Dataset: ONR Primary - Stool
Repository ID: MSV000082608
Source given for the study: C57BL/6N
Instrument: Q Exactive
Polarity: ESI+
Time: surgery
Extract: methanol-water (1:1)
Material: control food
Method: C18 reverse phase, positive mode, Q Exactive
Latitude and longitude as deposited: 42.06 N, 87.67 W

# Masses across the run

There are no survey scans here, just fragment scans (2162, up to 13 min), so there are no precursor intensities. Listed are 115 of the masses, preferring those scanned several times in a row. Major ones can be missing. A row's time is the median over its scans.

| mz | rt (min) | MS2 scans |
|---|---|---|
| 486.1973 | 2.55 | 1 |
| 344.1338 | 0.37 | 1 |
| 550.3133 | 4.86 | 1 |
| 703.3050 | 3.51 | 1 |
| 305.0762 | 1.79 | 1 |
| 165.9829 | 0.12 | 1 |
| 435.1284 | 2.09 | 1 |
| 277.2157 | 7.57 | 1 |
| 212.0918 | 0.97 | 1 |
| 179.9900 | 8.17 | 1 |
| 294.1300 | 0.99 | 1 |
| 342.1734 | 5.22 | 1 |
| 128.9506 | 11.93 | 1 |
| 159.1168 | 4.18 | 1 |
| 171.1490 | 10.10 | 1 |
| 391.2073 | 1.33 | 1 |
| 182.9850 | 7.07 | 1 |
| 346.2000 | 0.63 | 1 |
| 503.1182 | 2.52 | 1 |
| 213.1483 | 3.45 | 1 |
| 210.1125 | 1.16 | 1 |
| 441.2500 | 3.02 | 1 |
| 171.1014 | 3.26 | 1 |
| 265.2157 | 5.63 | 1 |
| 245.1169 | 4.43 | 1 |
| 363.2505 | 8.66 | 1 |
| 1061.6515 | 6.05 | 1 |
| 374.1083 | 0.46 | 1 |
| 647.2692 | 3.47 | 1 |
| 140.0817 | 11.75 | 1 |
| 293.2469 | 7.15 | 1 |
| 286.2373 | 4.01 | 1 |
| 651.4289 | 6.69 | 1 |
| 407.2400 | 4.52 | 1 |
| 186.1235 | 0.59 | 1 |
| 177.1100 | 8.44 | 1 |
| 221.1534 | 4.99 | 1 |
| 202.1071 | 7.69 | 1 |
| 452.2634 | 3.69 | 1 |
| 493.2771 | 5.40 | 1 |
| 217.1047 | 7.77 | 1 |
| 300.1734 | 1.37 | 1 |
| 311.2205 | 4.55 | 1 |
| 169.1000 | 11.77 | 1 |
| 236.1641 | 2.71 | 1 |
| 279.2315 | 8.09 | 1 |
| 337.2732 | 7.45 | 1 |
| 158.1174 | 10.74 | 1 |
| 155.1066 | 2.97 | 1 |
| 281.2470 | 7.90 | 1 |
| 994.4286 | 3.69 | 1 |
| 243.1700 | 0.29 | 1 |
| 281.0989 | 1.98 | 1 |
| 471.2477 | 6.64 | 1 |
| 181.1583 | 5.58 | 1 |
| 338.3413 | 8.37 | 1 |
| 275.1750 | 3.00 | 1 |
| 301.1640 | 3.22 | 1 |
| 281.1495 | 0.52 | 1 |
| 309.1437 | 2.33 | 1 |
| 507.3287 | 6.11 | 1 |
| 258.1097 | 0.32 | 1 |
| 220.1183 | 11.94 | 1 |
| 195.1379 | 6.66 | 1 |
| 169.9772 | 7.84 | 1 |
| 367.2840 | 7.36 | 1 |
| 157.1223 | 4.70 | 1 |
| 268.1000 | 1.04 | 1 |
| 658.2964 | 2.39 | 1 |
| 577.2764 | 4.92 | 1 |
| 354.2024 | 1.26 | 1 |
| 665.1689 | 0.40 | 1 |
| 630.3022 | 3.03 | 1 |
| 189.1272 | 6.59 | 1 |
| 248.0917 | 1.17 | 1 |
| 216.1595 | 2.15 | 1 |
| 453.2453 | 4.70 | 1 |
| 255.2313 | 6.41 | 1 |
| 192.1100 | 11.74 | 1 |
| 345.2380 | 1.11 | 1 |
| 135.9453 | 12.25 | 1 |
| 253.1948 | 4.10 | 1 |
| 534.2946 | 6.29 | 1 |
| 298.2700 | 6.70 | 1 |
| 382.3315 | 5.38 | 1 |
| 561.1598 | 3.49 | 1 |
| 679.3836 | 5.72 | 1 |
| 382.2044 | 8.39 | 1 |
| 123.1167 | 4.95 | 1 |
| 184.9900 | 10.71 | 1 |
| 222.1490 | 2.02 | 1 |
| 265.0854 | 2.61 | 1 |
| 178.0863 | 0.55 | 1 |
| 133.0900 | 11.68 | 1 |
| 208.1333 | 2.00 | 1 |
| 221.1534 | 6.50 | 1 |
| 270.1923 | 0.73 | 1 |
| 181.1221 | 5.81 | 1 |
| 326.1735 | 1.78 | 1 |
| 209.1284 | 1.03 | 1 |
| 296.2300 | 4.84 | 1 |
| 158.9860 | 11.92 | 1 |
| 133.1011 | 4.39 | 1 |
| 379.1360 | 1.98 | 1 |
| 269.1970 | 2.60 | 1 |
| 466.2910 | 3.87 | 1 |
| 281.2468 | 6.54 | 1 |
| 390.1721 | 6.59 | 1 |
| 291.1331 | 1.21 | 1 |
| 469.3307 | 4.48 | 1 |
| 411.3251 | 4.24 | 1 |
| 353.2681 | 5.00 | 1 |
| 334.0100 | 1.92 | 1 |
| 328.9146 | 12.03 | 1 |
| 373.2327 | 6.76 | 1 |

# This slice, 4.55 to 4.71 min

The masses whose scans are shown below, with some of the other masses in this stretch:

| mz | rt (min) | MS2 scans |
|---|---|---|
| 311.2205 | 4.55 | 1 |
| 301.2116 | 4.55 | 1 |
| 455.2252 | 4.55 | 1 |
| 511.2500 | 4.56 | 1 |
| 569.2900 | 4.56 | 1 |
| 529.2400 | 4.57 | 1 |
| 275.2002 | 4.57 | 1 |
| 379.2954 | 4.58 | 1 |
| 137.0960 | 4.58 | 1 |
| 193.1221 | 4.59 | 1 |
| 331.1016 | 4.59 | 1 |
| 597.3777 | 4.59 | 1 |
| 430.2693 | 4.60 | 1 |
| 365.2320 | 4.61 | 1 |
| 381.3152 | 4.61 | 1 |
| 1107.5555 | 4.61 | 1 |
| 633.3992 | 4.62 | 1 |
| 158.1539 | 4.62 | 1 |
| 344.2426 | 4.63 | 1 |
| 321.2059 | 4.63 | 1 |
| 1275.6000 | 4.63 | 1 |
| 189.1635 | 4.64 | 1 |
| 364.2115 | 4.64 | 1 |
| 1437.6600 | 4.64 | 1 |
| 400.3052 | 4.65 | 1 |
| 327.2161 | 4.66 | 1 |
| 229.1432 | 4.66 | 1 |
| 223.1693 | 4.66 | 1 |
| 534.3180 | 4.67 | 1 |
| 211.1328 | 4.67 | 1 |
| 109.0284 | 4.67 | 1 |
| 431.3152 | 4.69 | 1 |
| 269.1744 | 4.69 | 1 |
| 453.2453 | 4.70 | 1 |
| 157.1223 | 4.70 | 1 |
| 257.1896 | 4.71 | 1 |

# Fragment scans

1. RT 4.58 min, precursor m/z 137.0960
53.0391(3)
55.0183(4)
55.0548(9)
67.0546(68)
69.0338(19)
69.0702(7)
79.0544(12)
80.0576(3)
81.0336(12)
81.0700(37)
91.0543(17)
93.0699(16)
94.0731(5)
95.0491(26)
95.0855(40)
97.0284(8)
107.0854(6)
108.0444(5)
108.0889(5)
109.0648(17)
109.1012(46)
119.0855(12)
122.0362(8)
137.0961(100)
The ion is C9H13O+.
Annotated peaks: 137.0961: C9H13O+ (precursor); 119.0855: C9H11+; 109.1012: C8H13+; 109.0648: C7H9O+; 107.0854: C8H11+; 95.0855: C7H11+; 95.0491: C6H7O+; 93.0699: C7H9+; 91.0543: C7H7+; 81.0700: C6H9+; 81.0336: C5H5O+; 79.0544: C6H7+; 69.0702: C5H9+; 69.0338: C4H5O+; 67.0546: C5H7+; 55.0548: C4H7+; 55.0183: C3H3O+; 53.0391: C4H5+

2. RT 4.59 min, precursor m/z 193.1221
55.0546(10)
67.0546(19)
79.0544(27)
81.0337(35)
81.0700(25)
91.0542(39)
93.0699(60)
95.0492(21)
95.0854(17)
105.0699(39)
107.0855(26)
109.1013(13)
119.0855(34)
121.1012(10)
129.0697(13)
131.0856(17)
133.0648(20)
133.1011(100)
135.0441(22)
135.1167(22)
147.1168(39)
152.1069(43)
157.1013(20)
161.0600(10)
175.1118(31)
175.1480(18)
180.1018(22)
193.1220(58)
The ion is C12H17O2+.
Annotated peaks: 193.1220: C12H17O2+ (precursor); 175.1118: C12H15O+; 157.1013: C12H13+; 147.1168: C11H15+; 135.1167: C10H15+; 135.0441: C8H7O2+; 133.1011: C10H13+; 133.0648: C9H9O+; 131.0856: C10H11+; 129.0697: C10H9+; 121.1012: C9H13+; 119.0855: C9H11+; 109.1013: C8H13+; 107.0855: C8H11+; 105.0699: C8H9+; 95.0854: C7H11+; 95.0492: C6H7O+; 93.0699: C7H9+; 91.0542: C7H7+; 81.0700: C6H9+; 81.0337: C5H5O+; 79.0544: C6H7+; 67.0546: C5H7+; 55.0546: C4H7+

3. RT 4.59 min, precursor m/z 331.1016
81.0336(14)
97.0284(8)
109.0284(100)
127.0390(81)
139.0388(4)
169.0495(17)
The ion is C14H19O9+. May be an in-source fragment.
Annotated peaks: 169.0495: C8H9O4+; 139.0388: C7H7O3+; 127.0390: C6H7O3+; 109.0284: C6H5O2+; 97.0284: C5H5O2+; 81.0336: C5H5O+

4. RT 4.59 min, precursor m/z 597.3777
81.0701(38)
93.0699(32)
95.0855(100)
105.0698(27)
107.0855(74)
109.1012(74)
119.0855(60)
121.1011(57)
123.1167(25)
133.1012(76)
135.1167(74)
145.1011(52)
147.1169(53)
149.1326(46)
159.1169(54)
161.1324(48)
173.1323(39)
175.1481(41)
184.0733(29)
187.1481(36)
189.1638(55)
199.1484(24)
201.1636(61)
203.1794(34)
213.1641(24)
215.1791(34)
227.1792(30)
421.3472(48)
Precursor loses C6H8O6 to 421.3472. By mass alone: 173.1323 C13H17+, 161.1324 C12H17+, 159.1169 C12H15+, 149.1326 C11H17+, 147.1169 C11H15+, 145.1011 C11H13+, 135.1167 C10H15+, 133.1012 C10H13+, 123.1167 C9H15+, 121.1011 C9H13+, 119.0855 C9H11+, 109.1012 C8H13+, 107.0855 C8H11+, 105.0698 C8H9+, 95.0855 C7H11+, 93.0699 C7H9+, 81.0701 C6H9+. No formula scored well. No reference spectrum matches.

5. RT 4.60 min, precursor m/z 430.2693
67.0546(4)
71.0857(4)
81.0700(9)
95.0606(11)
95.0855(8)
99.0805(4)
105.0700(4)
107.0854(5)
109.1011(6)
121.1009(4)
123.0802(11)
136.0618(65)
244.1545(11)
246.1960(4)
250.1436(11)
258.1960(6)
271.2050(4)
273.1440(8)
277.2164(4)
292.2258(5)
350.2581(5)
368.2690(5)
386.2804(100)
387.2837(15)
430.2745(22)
Precursor loses CO2 to 386.2804. By mass alone: 136.0618 C5H6N5+, 123.0802 C8H11O+, 109.1011 C8H13+, 107.0854 C8H11+, 95.0855 C7H11+, 95.0606 C5H7N2+, 81.0700 C6H9+. Possible markers: 136.0618 (protonated adenine). No formula scored well. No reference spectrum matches.

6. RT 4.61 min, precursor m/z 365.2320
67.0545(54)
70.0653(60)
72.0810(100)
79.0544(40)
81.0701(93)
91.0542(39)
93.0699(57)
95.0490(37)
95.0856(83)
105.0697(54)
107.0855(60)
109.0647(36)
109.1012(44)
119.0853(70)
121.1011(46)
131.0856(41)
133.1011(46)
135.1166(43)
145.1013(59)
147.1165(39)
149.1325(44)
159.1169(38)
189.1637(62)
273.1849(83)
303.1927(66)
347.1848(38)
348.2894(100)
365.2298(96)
By mass alone: 159.1169 C12H15+, 149.1325 C11H17+, 147.1165 C11H15+, 145.1013 C11H13+, 135.1166 C10H15+, 133.1011 C10H13+, 131.0856 C10H11+, 121.1011 C9H13+, 119.0853 C9H11+, 109.1012 C8H13+, 109.0647 C7H9O+, 107.0855 C8H11+, 105.0697 C8H9+, 95.0856 C7H11+, 95.0490 C6H7O+, 93.0699 C7H9+, 91.0542 C7H7+, 81.0701 C6H9+, 79.0544 C6H7+, 72.0810 C4H10N+, 70.0653 C4H8N+, 67.0545 C5H7+. Possible markers: 91.0542 (benzyl or tropylium), 70.0653 (proline immonium). No formula scored well. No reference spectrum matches.

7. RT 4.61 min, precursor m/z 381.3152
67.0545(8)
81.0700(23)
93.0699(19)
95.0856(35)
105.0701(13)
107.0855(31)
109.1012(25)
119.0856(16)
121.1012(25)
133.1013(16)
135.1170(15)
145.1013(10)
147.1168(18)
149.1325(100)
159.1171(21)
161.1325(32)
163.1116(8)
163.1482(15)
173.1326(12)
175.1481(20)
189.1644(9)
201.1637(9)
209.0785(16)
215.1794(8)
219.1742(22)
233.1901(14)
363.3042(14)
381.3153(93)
The ion is C27H41O+.
Annotated peaks: 381.3153: C27H41O+ (precursor); 363.3042: C27H39+; 233.1901: C16H25O+; 219.1742: C15H23O+; 215.1794: C16H23+; 201.1637: C15H21+; 189.1644: C14H21+; 175.1481: C13H19+; 173.1326: C13H17+; 163.1482: C12H19+; 163.1116: C11H15O+; 161.1325: C12H17+; 159.1171: C12H15+; 149.1325: C11H17+; 147.1168: C11H15+; 145.1013: C11H13+; 135.1170: C10H15+; 133.1013: C10H13+; 121.1012: C9H13+; 119.0856: C9H11+; 109.1012: C8H13+; 107.0855: C8H11+; 105.0701: C8H9+; 95.0856: C7H11+; 93.0699: C7H9+; 81.0700: C6H9+; 67.0545: C5H7+

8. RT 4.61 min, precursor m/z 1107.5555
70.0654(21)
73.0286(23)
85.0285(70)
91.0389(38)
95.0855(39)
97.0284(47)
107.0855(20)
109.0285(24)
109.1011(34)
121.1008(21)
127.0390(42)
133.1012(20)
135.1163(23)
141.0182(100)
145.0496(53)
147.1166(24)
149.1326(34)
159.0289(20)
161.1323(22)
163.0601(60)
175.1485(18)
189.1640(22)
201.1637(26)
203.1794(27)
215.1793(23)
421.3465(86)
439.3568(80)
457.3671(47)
By mass alone: 163.0601 C6H11O5+, 161.1323 C12H17+, 159.0289 C6H7O5+, 149.1326 C11H17+, 147.1166 C11H15+, 145.0496 C6H9O4+, 141.0182 C6H5O4+, 135.1163 C10H15+, 133.1012 C10H13+, 127.0390 C6H7O3+, 121.1008 C9H13+, 109.1011 C8H13+, 109.0285 C6H5O2+, 107.0855 C8H11+, 97.0284 C5H5O2+, 95.0855 C7H11+, 91.0389 C3H7O3+, 85.0285 C4H5O2+, 73.0286 C3H5O2+, 70.0654 C4H8N+. Possible markers: 163.0601 (hexose oxonium), 70.0654 (proline immonium). No formula scored well. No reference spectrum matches.

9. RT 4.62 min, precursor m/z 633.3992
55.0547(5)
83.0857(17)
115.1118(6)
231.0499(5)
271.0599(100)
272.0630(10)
Tentative composition C36H57O9+. This scan alone may not settle the call.
Annotated peaks: 271.0599: C15H11O5+; 231.0499: C9H11O7+; 115.1118: C7H15O+; 83.0857: C6H11+; 55.0547: C4H7+

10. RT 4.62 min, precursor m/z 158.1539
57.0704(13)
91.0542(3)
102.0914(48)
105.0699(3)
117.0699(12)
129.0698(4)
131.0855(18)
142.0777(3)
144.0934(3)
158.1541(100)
Likely formula C9H19NO ([M+H]+, ion C9H20NO+). This scan alone may not settle the call.
Annotated peaks: 158.1541: C9H20NO+ (precursor); 102.0914: C5H12NO+; 57.0704: C4H9+

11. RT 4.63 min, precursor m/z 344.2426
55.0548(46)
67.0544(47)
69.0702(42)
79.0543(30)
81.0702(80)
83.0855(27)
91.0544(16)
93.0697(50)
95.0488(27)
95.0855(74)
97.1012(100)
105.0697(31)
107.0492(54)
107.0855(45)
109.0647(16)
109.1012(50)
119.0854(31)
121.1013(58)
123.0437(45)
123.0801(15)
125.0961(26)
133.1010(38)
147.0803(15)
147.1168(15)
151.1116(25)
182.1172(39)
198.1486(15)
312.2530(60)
The ion is C18H34NO5+.
Annotated peaks: 198.1486: C11H20NO2+; 182.1172: C10H16NO2+; 151.1116: C10H15O+; 147.1168: C11H15+; 147.0803: C10H11O+; 133.1010: C10H13+; 125.0961: C8H13O+; 123.0801: C8H11O+; 123.0437: C7H7O2+; 121.1013: C9H13+; 119.0854: C9H11+; 109.1012: C8H13+; 109.0647: C7H9O+; 107.0855: C8H11+; 107.0492: C7H7O+; 105.0697: C8H9+; 97.1012: C7H13+; 95.0855: C7H11+; 95.0488: C6H7O+; 93.0697: C7H9+; 91.0544: C7H7+; 83.0855: C6H11+; 81.0702: C6H9+; 79.0543: C6H7+; 69.0702: C5H9+; 67.0544: C5H7+; 55.0548: C4H7+

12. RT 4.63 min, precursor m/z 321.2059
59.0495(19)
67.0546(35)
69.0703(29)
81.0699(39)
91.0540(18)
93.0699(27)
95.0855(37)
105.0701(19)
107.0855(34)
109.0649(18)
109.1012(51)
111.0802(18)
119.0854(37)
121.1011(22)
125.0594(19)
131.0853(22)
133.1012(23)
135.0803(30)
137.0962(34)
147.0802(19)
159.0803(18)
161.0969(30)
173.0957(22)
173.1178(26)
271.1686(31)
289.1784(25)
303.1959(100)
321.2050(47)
Likely formula C19H28O4 ([M+H]+, ion C19H29O4+).
Annotated peaks: 321.2050: C19H29O4+ (precursor); 303.1959: C19H27O3+; 271.1686: C18H23O2+; 173.1178: C9H17O3+; 173.0957: C12H13O+; 161.0969: C11H13O+; 159.0803: C11H11O+; 147.0802: C10H11O+; 137.0962: C9H13O+; 135.0803: C9H11O+; 133.1012: C10H13+; 131.0853: C10H11+; 125.0594: C7H9O2+; 121.1011: C9H13+; 119.0854: C9H11+; 111.0802: C7H11O+; 109.1012: C8H13+; 109.0649: C7H9O+; 107.0855: C8H11+; 105.0701: C8H9+; 95.0855: C7H11+; 93.0699: C7H9+; 91.0540: C7H7+; 81.0699: C6H9+; 69.0703: C5H9+; 67.0546: C5H7+; 59.0495: C3H7O+

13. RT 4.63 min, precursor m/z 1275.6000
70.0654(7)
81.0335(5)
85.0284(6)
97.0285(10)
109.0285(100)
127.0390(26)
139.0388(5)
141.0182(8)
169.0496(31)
The ion is C61H95O28+.
Annotated peaks: 169.0496: C8H9O4+; 141.0182: C6H5O4+; 139.0388: C7H7O3+; 127.0390: C6H7O3+; 109.0285: C6H5O2+; 97.0285: C5H5O2+; 85.0284: C4H5O2+; 81.0335: C5H5O+

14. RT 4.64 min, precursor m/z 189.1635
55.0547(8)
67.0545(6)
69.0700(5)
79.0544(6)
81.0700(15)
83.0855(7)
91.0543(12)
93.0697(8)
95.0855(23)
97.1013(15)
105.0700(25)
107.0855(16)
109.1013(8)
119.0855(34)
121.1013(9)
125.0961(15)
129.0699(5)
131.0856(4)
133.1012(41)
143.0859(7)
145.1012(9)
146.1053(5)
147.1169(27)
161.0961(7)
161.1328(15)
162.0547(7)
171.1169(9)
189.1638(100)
The ion is C14H21+.
Annotated peaks: 189.1638: C14H21+ (precursor); 161.1328: C12H17+; 147.1169: C11H15+; 145.1012: C11H13+; 133.1012: C10H13+; 131.0856: C10H11+; 121.1013: C9H13+; 119.0855: C9H11+; 109.1013: C8H13+; 107.0855: C8H11+; 105.0700: C8H9+; 97.1013: C7H13+; 95.0855: C7H11+; 93.0697: C7H9+; 91.0543: C7H7+; 83.0855: C6H11+; 81.0700: C6H9+; 79.0544: C6H7+; 69.0700: C5H9+; 67.0545: C5H7+; 55.0547: C4H7+

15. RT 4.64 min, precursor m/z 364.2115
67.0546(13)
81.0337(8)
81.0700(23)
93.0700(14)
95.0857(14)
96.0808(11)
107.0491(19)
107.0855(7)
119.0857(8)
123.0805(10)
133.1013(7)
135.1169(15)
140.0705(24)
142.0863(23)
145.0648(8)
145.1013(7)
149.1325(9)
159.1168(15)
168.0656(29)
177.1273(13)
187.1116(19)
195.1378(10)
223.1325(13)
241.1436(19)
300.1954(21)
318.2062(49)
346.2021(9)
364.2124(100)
The ion is C20H30NO5+.
Annotated peaks: 364.2124: C20H30NO5+ (precursor); 346.2021: C20H28NO4+; 318.2062: C19H28NO3+; 300.1954: C19H26NO2+; 241.1436: C13H21O4+; 223.1325: C13H19O3+; 195.1378: C12H19O2+; 187.1116: C13H15O+; 177.1273: C12H17O+; 168.0656: C8H10NO3+; 159.1168: C12H15+; 149.1325: C11H17+; 145.1013: C11H13+; 145.0648: C10H9O+; 142.0863: C7H12NO2+; 140.0705: C7H10NO2+; 135.1169: C10H15+; 133.1013: C10H13+; 123.0805: C8H11O+; 119.0857: C9H11+; 107.0855: C8H11+; 107.0491: C7H7O+; 96.0808: C6H10N+; 95.0857: C7H11+; 93.0700: C7H9+; 81.0700: C6H9+; 81.0337: C5H5O+; 67.0546: C5H7+

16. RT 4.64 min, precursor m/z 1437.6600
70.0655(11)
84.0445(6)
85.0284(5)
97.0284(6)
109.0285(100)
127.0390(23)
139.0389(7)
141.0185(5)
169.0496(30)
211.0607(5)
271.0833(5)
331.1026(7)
By mass alone: 169.0496 C8H9O4+, 141.0185 C6H5O4+, 139.0389 C7H7O3+, 127.0390 C6H7O3+, 109.0285 C6H5O2+, 97.0284 C5H5O2+, 85.0284 C4H5O2+, 84.0445 C4H6NO+, 70.0655 C4H8N+. No formula scored well. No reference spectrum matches.

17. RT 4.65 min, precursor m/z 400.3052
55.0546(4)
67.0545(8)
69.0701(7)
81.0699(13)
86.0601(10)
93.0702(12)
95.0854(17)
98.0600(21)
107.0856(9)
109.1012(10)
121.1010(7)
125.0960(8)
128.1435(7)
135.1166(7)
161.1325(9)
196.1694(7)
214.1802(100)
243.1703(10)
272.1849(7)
Tentative composition C22H42NO5+.
Annotated peaks: 272.1849: C14H26NO4+; 214.1802: C12H24NO2+; 196.1694: C12H22NO+; 161.1325: C12H17+; 135.1166: C10H15+; 128.1435: C8H18N+; 125.0960: C8H13O+; 121.1010: C9H13+; 109.1012: C8H13+; 107.0856: C8H11+; 98.0600: C5H8NO+; 95.0854: C7H11+; 93.0702: C7H9+; 86.0601: C4H8NO+; 81.0699: C6H9+; 69.0701: C5H9+; 67.0545: C5H7+; 55.0546: C4H7+

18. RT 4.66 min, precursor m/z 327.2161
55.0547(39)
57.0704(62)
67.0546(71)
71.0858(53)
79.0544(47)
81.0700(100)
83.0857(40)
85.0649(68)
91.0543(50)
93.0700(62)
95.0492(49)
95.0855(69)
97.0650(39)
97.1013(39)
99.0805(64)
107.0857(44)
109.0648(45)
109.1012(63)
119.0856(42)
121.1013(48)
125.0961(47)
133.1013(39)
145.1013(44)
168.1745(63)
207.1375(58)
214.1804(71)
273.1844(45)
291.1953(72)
Precursor loses 2 H2O to 291.1953, 3 H2O to 273.1844. By mass alone: 168.1745 C11H22N+, 145.1013 C11H13+, 133.1013 C10H13+, 125.0961 C8H13O+, 121.1013 C9H13+, 119.0856 C9H11+, 109.1012 C8H13+, 109.0648 C7H9O+, 107.0857 C8H11+, 99.0805 C6H11O+, 97.1013 C7H13+, 97.0650 C6H9O+, 95.0855 C7H11+, 95.0492 C6H7O+, 93.0700 C7H9+, 91.0543 C7H7+, 85.0649 C5H9O+, 83.0857 C6H11+, 81.0700 C6H9+, 79.0544 C6H7+, 71.0858 C5H11+, 67.0546 C5H7+, 57.0704 C4H9+, 55.0547 C4H7+. Possible markers: 91.0543 (benzyl or tropylium). No formula scored well. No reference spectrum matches.

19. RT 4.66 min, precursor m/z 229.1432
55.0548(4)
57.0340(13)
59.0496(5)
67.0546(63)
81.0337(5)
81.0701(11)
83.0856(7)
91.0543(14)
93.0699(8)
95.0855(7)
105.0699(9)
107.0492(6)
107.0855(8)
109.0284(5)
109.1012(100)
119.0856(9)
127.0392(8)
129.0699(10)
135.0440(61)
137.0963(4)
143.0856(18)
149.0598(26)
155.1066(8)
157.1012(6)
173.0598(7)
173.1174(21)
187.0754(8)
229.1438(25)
The ion is C12H21O4+. May be an in-source fragment.
Annotated peaks: 229.1438: C12H21O4+ (precursor); 173.1174: C9H17O3+; 157.1012: C12H13+; 155.1066: C9H15O2+; 149.0598: C9H9O2+; 143.0856: C11H11+; 137.0963: C9H13O+; 129.0699: C10H9+; 127.0392: C6H7O3+; 119.0856: C9H11+; 109.1012: C8H13+; 109.0284: C6H5O2+; 107.0855: C8H11+; 107.0492: C7H7O+; 105.0699: C8H9+; 95.0855: C7H11+; 93.0699: C7H9+; 91.0543: C7H7+; 83.0856: C6H11+; 81.0701: C6H9+; 81.0337: C5H5O+; 67.0546: C5H7+; 59.0496: C3H7O+; 57.0340: C3H5O+; 55.0548: C4H7+

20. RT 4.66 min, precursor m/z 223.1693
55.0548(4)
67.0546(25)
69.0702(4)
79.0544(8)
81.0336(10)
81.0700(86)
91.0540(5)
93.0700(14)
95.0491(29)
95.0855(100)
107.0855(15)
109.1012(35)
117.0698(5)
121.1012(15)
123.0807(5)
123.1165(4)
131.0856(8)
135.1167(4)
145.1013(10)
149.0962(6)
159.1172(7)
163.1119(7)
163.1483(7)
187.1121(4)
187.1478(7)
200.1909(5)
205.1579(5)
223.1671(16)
The ion is C14H23O2+.
Annotated peaks: 223.1671: C14H23O2+ (precursor); 205.1579: C14H21O+; 187.1478: C14H19+; 163.1483: C12H19+; 163.1119: C11H15O+; 159.1172: C12H15+; 149.0962: C10H13O+; 145.1013: C11H13+; 135.1167: C10H15+; 123.1165: C9H15+; 123.0807: C8H11O+; 121.1012: C9H13+; 117.0698: C9H9+; 109.1012: C8H13+; 107.0855: C8H11+; 95.0855: C7H11+; 95.0491: C6H7O+; 93.0700: C7H9+; 91.0540: C7H7+; 81.0700: C6H9+; 81.0336: C5H5O+; 79.0544: C6H7+; 69.0702: C5H9+; 67.0546: C5H7+; 55.0548: C4H7+

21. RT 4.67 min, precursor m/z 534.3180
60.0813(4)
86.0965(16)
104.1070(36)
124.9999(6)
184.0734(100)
Probably PC 18:2, C26H48NO8P, as [M+H]+.
Annotated peaks: 184.0734: C5H15NO4P+; 124.9999: C2H6O4P+; 104.1070: C5H14NO+; 86.0965: C5H12N+; 60.0813: C3H10N+

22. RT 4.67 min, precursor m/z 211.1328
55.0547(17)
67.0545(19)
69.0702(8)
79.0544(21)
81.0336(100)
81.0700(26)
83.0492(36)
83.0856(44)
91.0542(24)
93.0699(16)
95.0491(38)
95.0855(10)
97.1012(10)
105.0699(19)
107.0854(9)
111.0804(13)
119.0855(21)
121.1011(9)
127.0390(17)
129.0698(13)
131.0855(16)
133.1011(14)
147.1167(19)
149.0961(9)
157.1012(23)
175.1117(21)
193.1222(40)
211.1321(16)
The ion is C12H19O3+.
Annotated peaks: 211.1321: C12H19O3+ (precursor); 193.1222: C12H17O2+; 175.1117: C12H15O+; 157.1012: C12H13+; 149.0961: C10H13O+; 147.1167: C11H15+; 133.1011: C10H13+; 131.0855: C10H11+; 129.0698: C10H9+; 127.0390: C6H7O3+; 121.1011: C9H13+; 119.0855: C9H11+; 111.0804: C7H11O+; 107.0854: C8H11+; 105.0699: C8H9+; 97.1012: C7H13+; 95.0855: C7H11+; 95.0491: C6H7O+; 93.0699: C7H9+; 91.0542: C7H7+; 83.0856: C6H11+; 83.0492: C5H7O+; 81.0700: C6H9+; 81.0336: C5H5O+; 79.0544: C6H7+; 69.0702: C5H9+; 67.0545: C5H7+; 55.0547: C4H7+
Candidates for C12H18O3 [M+H]+, with the chance of each: 2-furan-octanoic acid, O=C(O)CCCCCCCc1ccco1 47%; not listed 53%

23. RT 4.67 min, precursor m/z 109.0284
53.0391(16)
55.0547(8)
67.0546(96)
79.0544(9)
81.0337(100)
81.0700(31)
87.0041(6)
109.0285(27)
[M+H-H2O]+ of C6H6O3; a weak lead is 5-Hydroxymethyl-2-furancarboxaldehyde, O=Cc1ccc(CO)o1 or something close to it.

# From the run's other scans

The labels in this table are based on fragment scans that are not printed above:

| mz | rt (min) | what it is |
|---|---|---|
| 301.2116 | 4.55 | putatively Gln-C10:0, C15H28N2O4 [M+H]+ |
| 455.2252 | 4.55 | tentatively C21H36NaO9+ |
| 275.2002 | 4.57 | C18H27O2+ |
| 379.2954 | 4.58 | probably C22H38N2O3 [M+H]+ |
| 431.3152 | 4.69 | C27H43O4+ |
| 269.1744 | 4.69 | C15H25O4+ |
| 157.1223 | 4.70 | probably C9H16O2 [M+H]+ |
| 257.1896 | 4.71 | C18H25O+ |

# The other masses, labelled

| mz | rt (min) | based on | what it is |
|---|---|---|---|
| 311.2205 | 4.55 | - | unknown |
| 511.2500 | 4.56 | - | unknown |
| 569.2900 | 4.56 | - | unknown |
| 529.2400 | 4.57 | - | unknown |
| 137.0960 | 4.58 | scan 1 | C9H13O+ |
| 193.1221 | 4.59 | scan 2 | C12H17O2+ |
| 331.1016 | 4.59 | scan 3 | C14H19O9+ |
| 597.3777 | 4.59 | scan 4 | unknown |
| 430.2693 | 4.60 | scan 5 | unknown |
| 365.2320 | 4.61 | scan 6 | unknown |
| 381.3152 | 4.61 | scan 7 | C27H41O+ |
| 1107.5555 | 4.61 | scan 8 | unknown |
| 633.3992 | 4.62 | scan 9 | tentatively C36H57O9+ |
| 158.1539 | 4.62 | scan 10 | probably C9H19NO [M+H]+ |
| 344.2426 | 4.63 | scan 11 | C18H34NO5+ |
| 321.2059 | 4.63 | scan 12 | probably C19H28O4 [M+H]+ |
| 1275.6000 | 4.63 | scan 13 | C61H95O28+ |
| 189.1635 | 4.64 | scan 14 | C14H21+ |
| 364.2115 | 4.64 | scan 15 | C20H30NO5+ |
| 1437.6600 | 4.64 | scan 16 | unknown |
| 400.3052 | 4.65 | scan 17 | tentatively C22H42NO5+ |
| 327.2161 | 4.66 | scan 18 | unknown |
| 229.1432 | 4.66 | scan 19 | C12H21O4+ |
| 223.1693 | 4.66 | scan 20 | C14H23O2+ |
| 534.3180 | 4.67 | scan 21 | likely PC 18:2, C26H48NO8P [M+H]+ |
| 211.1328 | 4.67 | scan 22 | C12H19O3+ |
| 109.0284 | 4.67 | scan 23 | tentatively 5-Hydroxymethyl-2-furancarboxaldehyde or an isomer, C6H6O3 [M+H-H2O]+ |
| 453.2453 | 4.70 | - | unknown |